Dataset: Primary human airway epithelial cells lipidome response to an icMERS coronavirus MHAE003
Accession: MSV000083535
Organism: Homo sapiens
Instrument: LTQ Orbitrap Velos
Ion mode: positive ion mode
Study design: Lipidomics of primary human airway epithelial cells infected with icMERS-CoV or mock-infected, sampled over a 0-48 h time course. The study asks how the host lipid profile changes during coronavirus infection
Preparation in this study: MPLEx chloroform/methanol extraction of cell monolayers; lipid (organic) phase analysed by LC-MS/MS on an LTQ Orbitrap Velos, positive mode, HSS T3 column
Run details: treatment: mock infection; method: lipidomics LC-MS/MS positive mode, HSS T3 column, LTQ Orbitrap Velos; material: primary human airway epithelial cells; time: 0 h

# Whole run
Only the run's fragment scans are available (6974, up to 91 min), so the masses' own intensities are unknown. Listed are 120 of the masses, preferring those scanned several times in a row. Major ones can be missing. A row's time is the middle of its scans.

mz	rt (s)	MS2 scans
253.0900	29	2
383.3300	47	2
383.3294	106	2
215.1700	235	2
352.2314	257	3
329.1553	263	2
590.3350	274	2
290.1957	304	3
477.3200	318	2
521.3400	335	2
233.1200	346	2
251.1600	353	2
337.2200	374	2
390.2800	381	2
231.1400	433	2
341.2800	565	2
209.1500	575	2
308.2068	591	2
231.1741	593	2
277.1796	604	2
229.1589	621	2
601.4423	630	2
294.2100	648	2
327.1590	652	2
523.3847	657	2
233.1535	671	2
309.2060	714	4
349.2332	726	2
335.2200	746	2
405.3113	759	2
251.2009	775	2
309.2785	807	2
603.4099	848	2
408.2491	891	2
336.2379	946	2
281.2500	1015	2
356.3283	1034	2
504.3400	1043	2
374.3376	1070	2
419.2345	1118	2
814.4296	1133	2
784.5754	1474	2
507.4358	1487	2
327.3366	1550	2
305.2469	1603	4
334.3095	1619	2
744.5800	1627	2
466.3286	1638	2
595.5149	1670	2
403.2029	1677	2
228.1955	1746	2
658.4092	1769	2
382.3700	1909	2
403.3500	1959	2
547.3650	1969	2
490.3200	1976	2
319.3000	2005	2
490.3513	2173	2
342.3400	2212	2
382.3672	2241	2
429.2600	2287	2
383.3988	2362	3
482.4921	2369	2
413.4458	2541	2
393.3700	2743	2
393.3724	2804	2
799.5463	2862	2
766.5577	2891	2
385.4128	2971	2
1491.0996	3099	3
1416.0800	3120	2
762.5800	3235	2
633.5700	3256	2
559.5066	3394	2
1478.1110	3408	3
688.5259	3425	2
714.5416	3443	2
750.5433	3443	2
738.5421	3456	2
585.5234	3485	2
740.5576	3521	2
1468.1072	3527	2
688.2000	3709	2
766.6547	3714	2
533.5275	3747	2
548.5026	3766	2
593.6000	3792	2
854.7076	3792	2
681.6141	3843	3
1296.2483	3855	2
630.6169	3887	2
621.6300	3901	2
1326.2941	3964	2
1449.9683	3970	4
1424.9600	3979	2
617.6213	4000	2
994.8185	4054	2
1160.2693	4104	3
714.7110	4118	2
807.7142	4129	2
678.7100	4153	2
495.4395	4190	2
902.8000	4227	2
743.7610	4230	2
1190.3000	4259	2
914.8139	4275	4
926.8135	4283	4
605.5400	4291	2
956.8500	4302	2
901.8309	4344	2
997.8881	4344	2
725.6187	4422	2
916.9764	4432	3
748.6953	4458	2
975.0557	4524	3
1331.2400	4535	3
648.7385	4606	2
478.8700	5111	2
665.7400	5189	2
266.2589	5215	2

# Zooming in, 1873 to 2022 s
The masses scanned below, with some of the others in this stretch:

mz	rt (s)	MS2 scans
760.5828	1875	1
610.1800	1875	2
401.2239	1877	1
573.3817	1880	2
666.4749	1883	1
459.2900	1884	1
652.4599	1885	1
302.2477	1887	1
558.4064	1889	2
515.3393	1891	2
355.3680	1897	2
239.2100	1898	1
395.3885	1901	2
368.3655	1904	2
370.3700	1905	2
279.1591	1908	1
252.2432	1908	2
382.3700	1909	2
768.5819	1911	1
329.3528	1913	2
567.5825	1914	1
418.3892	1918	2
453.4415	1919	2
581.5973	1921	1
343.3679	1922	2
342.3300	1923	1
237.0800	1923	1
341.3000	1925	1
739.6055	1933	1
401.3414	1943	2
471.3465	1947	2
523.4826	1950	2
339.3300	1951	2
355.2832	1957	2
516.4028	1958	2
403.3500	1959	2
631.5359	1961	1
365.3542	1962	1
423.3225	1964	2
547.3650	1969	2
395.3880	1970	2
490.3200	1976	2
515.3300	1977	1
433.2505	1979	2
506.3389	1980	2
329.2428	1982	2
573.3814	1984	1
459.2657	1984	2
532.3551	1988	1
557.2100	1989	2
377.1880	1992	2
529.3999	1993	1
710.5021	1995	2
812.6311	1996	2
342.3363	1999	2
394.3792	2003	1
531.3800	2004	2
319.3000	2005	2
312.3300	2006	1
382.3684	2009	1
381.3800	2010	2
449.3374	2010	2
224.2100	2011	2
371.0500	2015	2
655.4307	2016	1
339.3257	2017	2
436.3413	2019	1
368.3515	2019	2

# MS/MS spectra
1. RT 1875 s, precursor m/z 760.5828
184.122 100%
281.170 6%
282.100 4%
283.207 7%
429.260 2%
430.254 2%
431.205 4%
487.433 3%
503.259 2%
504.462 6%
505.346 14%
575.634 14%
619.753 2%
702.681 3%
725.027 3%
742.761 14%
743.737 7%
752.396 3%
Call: Ion formula probably C42H83NO8P+. This scan alone may not settle the call. Some main peaks are unassigned, so the spectrum may be mixed.

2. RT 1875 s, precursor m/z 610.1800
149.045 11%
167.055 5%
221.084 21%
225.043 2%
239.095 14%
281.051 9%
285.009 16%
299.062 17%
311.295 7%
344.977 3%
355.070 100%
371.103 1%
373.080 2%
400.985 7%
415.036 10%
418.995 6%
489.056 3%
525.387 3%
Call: Likely siloxane background ion.

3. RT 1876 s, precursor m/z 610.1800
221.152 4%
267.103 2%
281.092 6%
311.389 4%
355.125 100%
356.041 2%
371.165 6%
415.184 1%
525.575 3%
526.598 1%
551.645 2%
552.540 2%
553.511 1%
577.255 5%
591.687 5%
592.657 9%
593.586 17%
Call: Likely siloxane background ion. This scan alone may not settle the call.

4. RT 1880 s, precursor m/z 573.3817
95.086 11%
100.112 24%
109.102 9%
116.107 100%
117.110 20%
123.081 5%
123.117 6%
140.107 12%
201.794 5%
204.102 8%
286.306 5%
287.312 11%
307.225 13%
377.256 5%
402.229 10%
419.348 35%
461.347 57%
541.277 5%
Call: Small ions: 140.107 C8H14NO+, 123.117 C9H15+, 123.081 C8H11O+, 109.102 C8H13+, 100.112 C6H14N+, 95.086 C7H11+.

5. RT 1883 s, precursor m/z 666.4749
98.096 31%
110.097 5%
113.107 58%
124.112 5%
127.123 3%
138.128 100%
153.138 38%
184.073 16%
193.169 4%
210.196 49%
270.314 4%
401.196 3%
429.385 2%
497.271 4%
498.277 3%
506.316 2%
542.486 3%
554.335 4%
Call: Small ions: 153.138 C9H17N2+, 138.128 C9H16N+, 124.112 C8H14N+, 113.107 C6H13N2+, 110.097 C7H12N+, 98.096 C6H12N+.

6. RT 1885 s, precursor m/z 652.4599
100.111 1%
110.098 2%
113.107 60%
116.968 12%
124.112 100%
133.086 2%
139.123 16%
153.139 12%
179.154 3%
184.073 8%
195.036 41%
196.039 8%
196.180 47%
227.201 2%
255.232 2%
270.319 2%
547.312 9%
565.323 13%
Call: Small ions: 153.139 C9H17N2+, 139.123 C8H15N2+, 124.112 C8H14N+, 113.107 C6H13N2+.

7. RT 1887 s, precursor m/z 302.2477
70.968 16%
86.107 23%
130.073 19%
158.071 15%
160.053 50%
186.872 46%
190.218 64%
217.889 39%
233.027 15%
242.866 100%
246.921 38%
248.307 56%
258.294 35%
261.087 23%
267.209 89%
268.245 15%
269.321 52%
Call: Ion formula probably C20H32NO+. This scan alone may not settle the call. Some main peaks are unassigned, so the spectrum may be mixed.

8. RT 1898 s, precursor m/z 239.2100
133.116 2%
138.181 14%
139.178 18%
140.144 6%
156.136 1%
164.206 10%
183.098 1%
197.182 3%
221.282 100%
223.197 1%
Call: Ion formula probably C14H27N2O+. This scan alone may not settle the call. Some main peaks are unassigned, so the spectrum may be mixed.

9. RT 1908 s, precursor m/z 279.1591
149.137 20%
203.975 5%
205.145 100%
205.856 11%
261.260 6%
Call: Ion formula probably C16H23O4+. This scan alone may not settle the call.

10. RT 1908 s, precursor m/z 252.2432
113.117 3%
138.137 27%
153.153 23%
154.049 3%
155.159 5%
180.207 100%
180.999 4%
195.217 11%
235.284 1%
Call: Ion formula C15H30N3+; adduct and structure open. This scan alone may not settle the call. Some main peaks are unassigned, so the spectrum may be mixed.

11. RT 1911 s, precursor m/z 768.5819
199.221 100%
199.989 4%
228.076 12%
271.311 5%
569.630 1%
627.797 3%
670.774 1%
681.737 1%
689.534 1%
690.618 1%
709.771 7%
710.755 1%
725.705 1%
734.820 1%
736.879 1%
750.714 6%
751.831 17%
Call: Ion formula probably C40H82NO12+. This scan alone may not settle the call. Some main peaks are unassigned, so the spectrum may be mixed.

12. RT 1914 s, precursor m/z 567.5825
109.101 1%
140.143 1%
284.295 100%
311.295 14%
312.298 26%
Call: Ion formula C36H75N2O2+; adduct and structure open.
Assigned peaks:
- 284.295 = C18H38NO+
- 311.295 = C20H39O2+

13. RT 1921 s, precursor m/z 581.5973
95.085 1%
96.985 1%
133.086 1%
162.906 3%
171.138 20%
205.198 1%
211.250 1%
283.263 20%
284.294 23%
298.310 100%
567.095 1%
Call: Formula only (level 4): C37H76N2O2, [M+H]+.
Assigned peaks:
- 171.138 = C10H19O2+
- 283.263 = C18H35O2+
- 284.294 = C18H38NO+
- 298.310 = C19H40NO+

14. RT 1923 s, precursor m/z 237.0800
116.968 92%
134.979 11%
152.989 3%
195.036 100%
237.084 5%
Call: Likely inorganic or metal-containing ion.

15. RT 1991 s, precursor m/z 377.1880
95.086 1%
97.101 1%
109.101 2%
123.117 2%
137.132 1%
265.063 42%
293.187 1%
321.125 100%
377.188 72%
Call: Ion formula probably C21H30O4P+.
Assigned peaks:
- 265.063 = C13H14O4P+
- 321.125 = C17H22O4P+ loss of C4H8
- 377.188 = C21H30O4P+ (precursor)
Possible structures for C21H29O4P [M+H]+ (probability):
- bis(4-tert-butylphenyl) methyl phosphate, COP(=O)(Oc1ccc(C(C)(C)C)cc1)Oc1ccc(C(C)(C)C)cc1 (10%)
- bis(2-tert-butylphenyl) methyl phosphate, COP(=O)(Oc1ccccc1C(C)(C)C)Oc1ccccc1C(C)(C)C (4%)
- not listed (86%)

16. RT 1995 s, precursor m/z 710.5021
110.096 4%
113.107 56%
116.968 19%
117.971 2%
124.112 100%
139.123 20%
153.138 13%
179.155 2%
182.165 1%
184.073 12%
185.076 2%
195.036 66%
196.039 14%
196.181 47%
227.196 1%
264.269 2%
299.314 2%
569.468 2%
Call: Small ions: 153.138 C9H17N2+, 139.123 C8H15N2+, 124.112 C8H14N+, 113.107 C6H13N2+.

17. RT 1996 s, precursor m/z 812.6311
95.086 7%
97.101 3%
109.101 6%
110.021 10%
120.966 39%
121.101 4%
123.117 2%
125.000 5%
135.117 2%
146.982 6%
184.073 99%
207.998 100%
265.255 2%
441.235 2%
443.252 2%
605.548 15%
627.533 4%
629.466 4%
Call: Small ions: 109.101 C8H13+, 95.086 C7H11+.

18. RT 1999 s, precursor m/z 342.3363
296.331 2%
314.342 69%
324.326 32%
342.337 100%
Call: Likely formula C21H43NO2 ([M+H]+, ion C21H44NO2+).
Assigned peaks:
- 314.342 = C20H44NO+ loss of CO
- 324.326 = C21H42NO+ loss of H2O
- 342.337 = C21H44NO2+ (precursor)

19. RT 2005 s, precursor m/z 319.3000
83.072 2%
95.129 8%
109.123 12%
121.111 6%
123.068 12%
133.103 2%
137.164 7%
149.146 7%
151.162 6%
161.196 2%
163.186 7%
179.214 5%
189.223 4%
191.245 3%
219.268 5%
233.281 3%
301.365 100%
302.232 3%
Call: Ion formula C22H39O+; adduct and structure open. This scan alone may not settle the call. Some main peaks are unassigned, so the spectrum may be mixed.

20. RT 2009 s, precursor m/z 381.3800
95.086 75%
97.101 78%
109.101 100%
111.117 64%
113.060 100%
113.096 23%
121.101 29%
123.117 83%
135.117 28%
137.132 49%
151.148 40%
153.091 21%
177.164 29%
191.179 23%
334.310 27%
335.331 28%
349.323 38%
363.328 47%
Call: Small ions: 151.148 C11H19+, 137.132 C10H17+, 135.117 C10H15+, 123.117 C9H15+, 121.101 C9H13+, 111.117 C8H15+, 109.101 C8H13+, 97.101 C7H13+, 95.086 C7H11+.

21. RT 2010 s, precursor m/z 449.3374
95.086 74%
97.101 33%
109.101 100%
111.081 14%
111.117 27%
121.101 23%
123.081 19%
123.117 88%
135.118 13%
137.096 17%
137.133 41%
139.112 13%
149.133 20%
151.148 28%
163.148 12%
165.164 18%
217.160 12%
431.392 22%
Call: Candidate ion formulas, none certain: C26H45N2O4+, score 0.41; C31H45O2+, score 0.11. Small ions: 165.164 C12H21+, 163.148 C12H19+, 151.148 C11H19+, 149.133 C11H17+, 137.133 C10H17+, 137.096 C9H13O+, 135.118 C10H15+, 123.117 C9H15+, 121.101 C9H13+, 111.117 C8H15+, 109.101 C8H13+, 97.101 C7H13+, 95.086 C7H11+.

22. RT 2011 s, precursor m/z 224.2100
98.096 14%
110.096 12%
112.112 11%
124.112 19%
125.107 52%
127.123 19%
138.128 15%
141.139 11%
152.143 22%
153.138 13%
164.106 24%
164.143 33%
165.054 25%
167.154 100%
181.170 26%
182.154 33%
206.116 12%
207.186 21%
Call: Ion formula probably C13H26N3+. This scan alone may not settle the call.
Assigned peaks:
- 98.096 = C6H12N+
- 110.096 = C7H12N+
- 112.112 = C7H14N+
- 124.112 = C8H14N+
- 125.107 = C7H13N2+ loss of C6H13N
- 127.123 = C7H15N2+ loss of C6H11N
- 138.128 = C9H16N+ loss of C4H10N2
- 141.139 = C8H17N2+ loss of C5H9N
- 152.143 = C10H18N+ loss of C3H8N2
- 153.138 = C9H17N2+ loss of C4H9N
- 164.143 = C11H18N+ loss of C2H8N2
- 167.154 = C10H19N2+ loss of C3H7N
- 181.170 = C11H21N2+ loss of C2H5N
- 207.186 = C13H23N2+ loss of NH3

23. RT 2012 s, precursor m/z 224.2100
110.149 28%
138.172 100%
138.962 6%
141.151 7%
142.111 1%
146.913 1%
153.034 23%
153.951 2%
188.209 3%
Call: Ion formula probably C13H26N3+. This scan alone may not settle the call. Some main peaks are unassigned, so the spectrum may be mixed.

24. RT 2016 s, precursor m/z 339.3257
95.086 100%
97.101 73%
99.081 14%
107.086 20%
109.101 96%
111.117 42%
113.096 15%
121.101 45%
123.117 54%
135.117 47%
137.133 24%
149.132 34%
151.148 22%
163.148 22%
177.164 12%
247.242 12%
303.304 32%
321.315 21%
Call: C22H42O2, [M+H]+: FA 22:1 or an isomer (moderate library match). (fatty acid).
Assigned peaks:
- 95.086 = C7H11+
- 97.101 = C7H13+
- 99.081 = C6H11O+
- 107.086 = C8H11+
- 109.101 = C8H13+
- 111.117 = C8H15+
- 113.096 = C7H13O+
- 121.101 = C9H13+
- 123.117 = C9H15+
- 135.117 = C10H15+
- 137.133 = C10H17+
- 149.132 = C11H17+
- 151.148 = C11H19+
- 163.148 = C12H19+
- 177.164 = C13H21+
- 303.304 = C22H39+ loss of 2 H2O
- 321.315 = C22H41O+ loss of H2O

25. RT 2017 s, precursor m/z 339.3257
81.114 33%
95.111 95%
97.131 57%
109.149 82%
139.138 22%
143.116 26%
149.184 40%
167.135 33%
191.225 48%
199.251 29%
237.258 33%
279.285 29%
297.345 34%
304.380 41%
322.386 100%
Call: Ion formula C22H43O2+; adduct and structure open. This scan alone may not settle the call. Some main peaks are unassigned, so the spectrum may be mixed.

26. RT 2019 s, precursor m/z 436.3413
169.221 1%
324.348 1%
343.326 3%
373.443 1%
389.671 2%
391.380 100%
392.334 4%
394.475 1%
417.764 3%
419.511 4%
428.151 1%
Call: Ion formula probably C26H46NO4+. Some main peaks are unassigned, so the spectrum may be mixed.

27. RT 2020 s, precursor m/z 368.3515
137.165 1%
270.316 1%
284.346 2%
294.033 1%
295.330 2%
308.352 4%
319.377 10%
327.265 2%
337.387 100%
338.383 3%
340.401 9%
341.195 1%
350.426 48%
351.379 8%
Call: Ion formula probably C23H46NO2+. This scan alone may not settle the call. Some main peaks are unassigned, so the spectrum may be mixed.

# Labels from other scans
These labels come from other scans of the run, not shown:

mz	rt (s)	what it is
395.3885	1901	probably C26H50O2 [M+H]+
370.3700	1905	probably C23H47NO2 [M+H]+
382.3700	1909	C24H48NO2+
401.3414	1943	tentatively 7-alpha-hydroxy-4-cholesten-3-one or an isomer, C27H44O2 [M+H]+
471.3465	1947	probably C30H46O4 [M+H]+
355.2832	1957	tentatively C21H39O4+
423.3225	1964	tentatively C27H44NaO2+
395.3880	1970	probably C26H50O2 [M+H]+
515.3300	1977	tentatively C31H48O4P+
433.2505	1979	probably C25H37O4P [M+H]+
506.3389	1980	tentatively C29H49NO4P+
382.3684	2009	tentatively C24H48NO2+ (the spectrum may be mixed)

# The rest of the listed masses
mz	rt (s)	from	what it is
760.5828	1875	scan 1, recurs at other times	tentatively C42H83NO8P+ (the spectrum may be mixed) (perhaps background, or a peak's tail)
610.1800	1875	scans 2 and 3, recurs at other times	probably a siloxane background ion (perhaps background, or a peak's tail)
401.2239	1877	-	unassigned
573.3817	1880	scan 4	unassigned
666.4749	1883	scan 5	unassigned
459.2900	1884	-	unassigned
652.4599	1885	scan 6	unassigned
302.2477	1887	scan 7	tentatively C20H32NO+ (the spectrum may be mixed)
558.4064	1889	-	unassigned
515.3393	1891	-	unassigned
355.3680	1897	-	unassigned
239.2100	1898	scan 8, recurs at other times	tentatively C14H27N2O+ (the spectrum may be mixed) (perhaps background, or a peak's tail)
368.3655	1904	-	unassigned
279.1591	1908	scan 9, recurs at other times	tentatively C16H23O4+ (perhaps background, or a peak's tail)
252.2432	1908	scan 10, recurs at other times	probably C15H30N3+ (the spectrum may be mixed) (perhaps background, or a peak's tail)
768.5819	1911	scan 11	tentatively C40H82NO12+ (the spectrum may be mixed)
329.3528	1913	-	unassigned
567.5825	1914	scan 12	C36H75N2O2+
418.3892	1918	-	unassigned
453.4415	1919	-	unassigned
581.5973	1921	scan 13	probably C37H76N2O2 [M+H]+
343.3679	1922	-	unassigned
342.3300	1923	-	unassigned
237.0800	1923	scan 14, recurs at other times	probably an inorganic or metal-containing ion (perhaps background, or a peak's tail)
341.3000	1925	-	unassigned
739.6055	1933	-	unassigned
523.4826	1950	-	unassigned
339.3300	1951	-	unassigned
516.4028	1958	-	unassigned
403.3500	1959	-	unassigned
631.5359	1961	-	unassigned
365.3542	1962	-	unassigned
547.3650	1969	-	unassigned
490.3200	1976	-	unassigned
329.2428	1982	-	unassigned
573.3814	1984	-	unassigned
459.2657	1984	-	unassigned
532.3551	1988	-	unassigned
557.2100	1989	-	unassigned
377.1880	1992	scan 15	tentatively C21H30O4P+
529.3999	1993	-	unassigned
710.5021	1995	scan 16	unassigned
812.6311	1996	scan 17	unassigned
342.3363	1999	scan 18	probably C21H43NO2 [M+H]+
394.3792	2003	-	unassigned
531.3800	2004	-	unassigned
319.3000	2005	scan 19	probably C22H39O+ (the spectrum may be mixed)
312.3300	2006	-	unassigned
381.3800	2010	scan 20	unassigned
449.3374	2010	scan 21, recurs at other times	unassigned (perhaps background, or a peak's tail)
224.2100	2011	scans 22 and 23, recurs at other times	tentatively C13H26N3+ (perhaps background, or a peak's tail)
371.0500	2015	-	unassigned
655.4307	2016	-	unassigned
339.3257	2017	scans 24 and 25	tentatively FA 22:1 or an isomer, C22H42O2 [M+H]+
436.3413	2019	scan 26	tentatively C26H46NO4+ (the spectrum may be mixed)
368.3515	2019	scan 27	tentatively C23H46NO2+ (the spectrum may be mixed)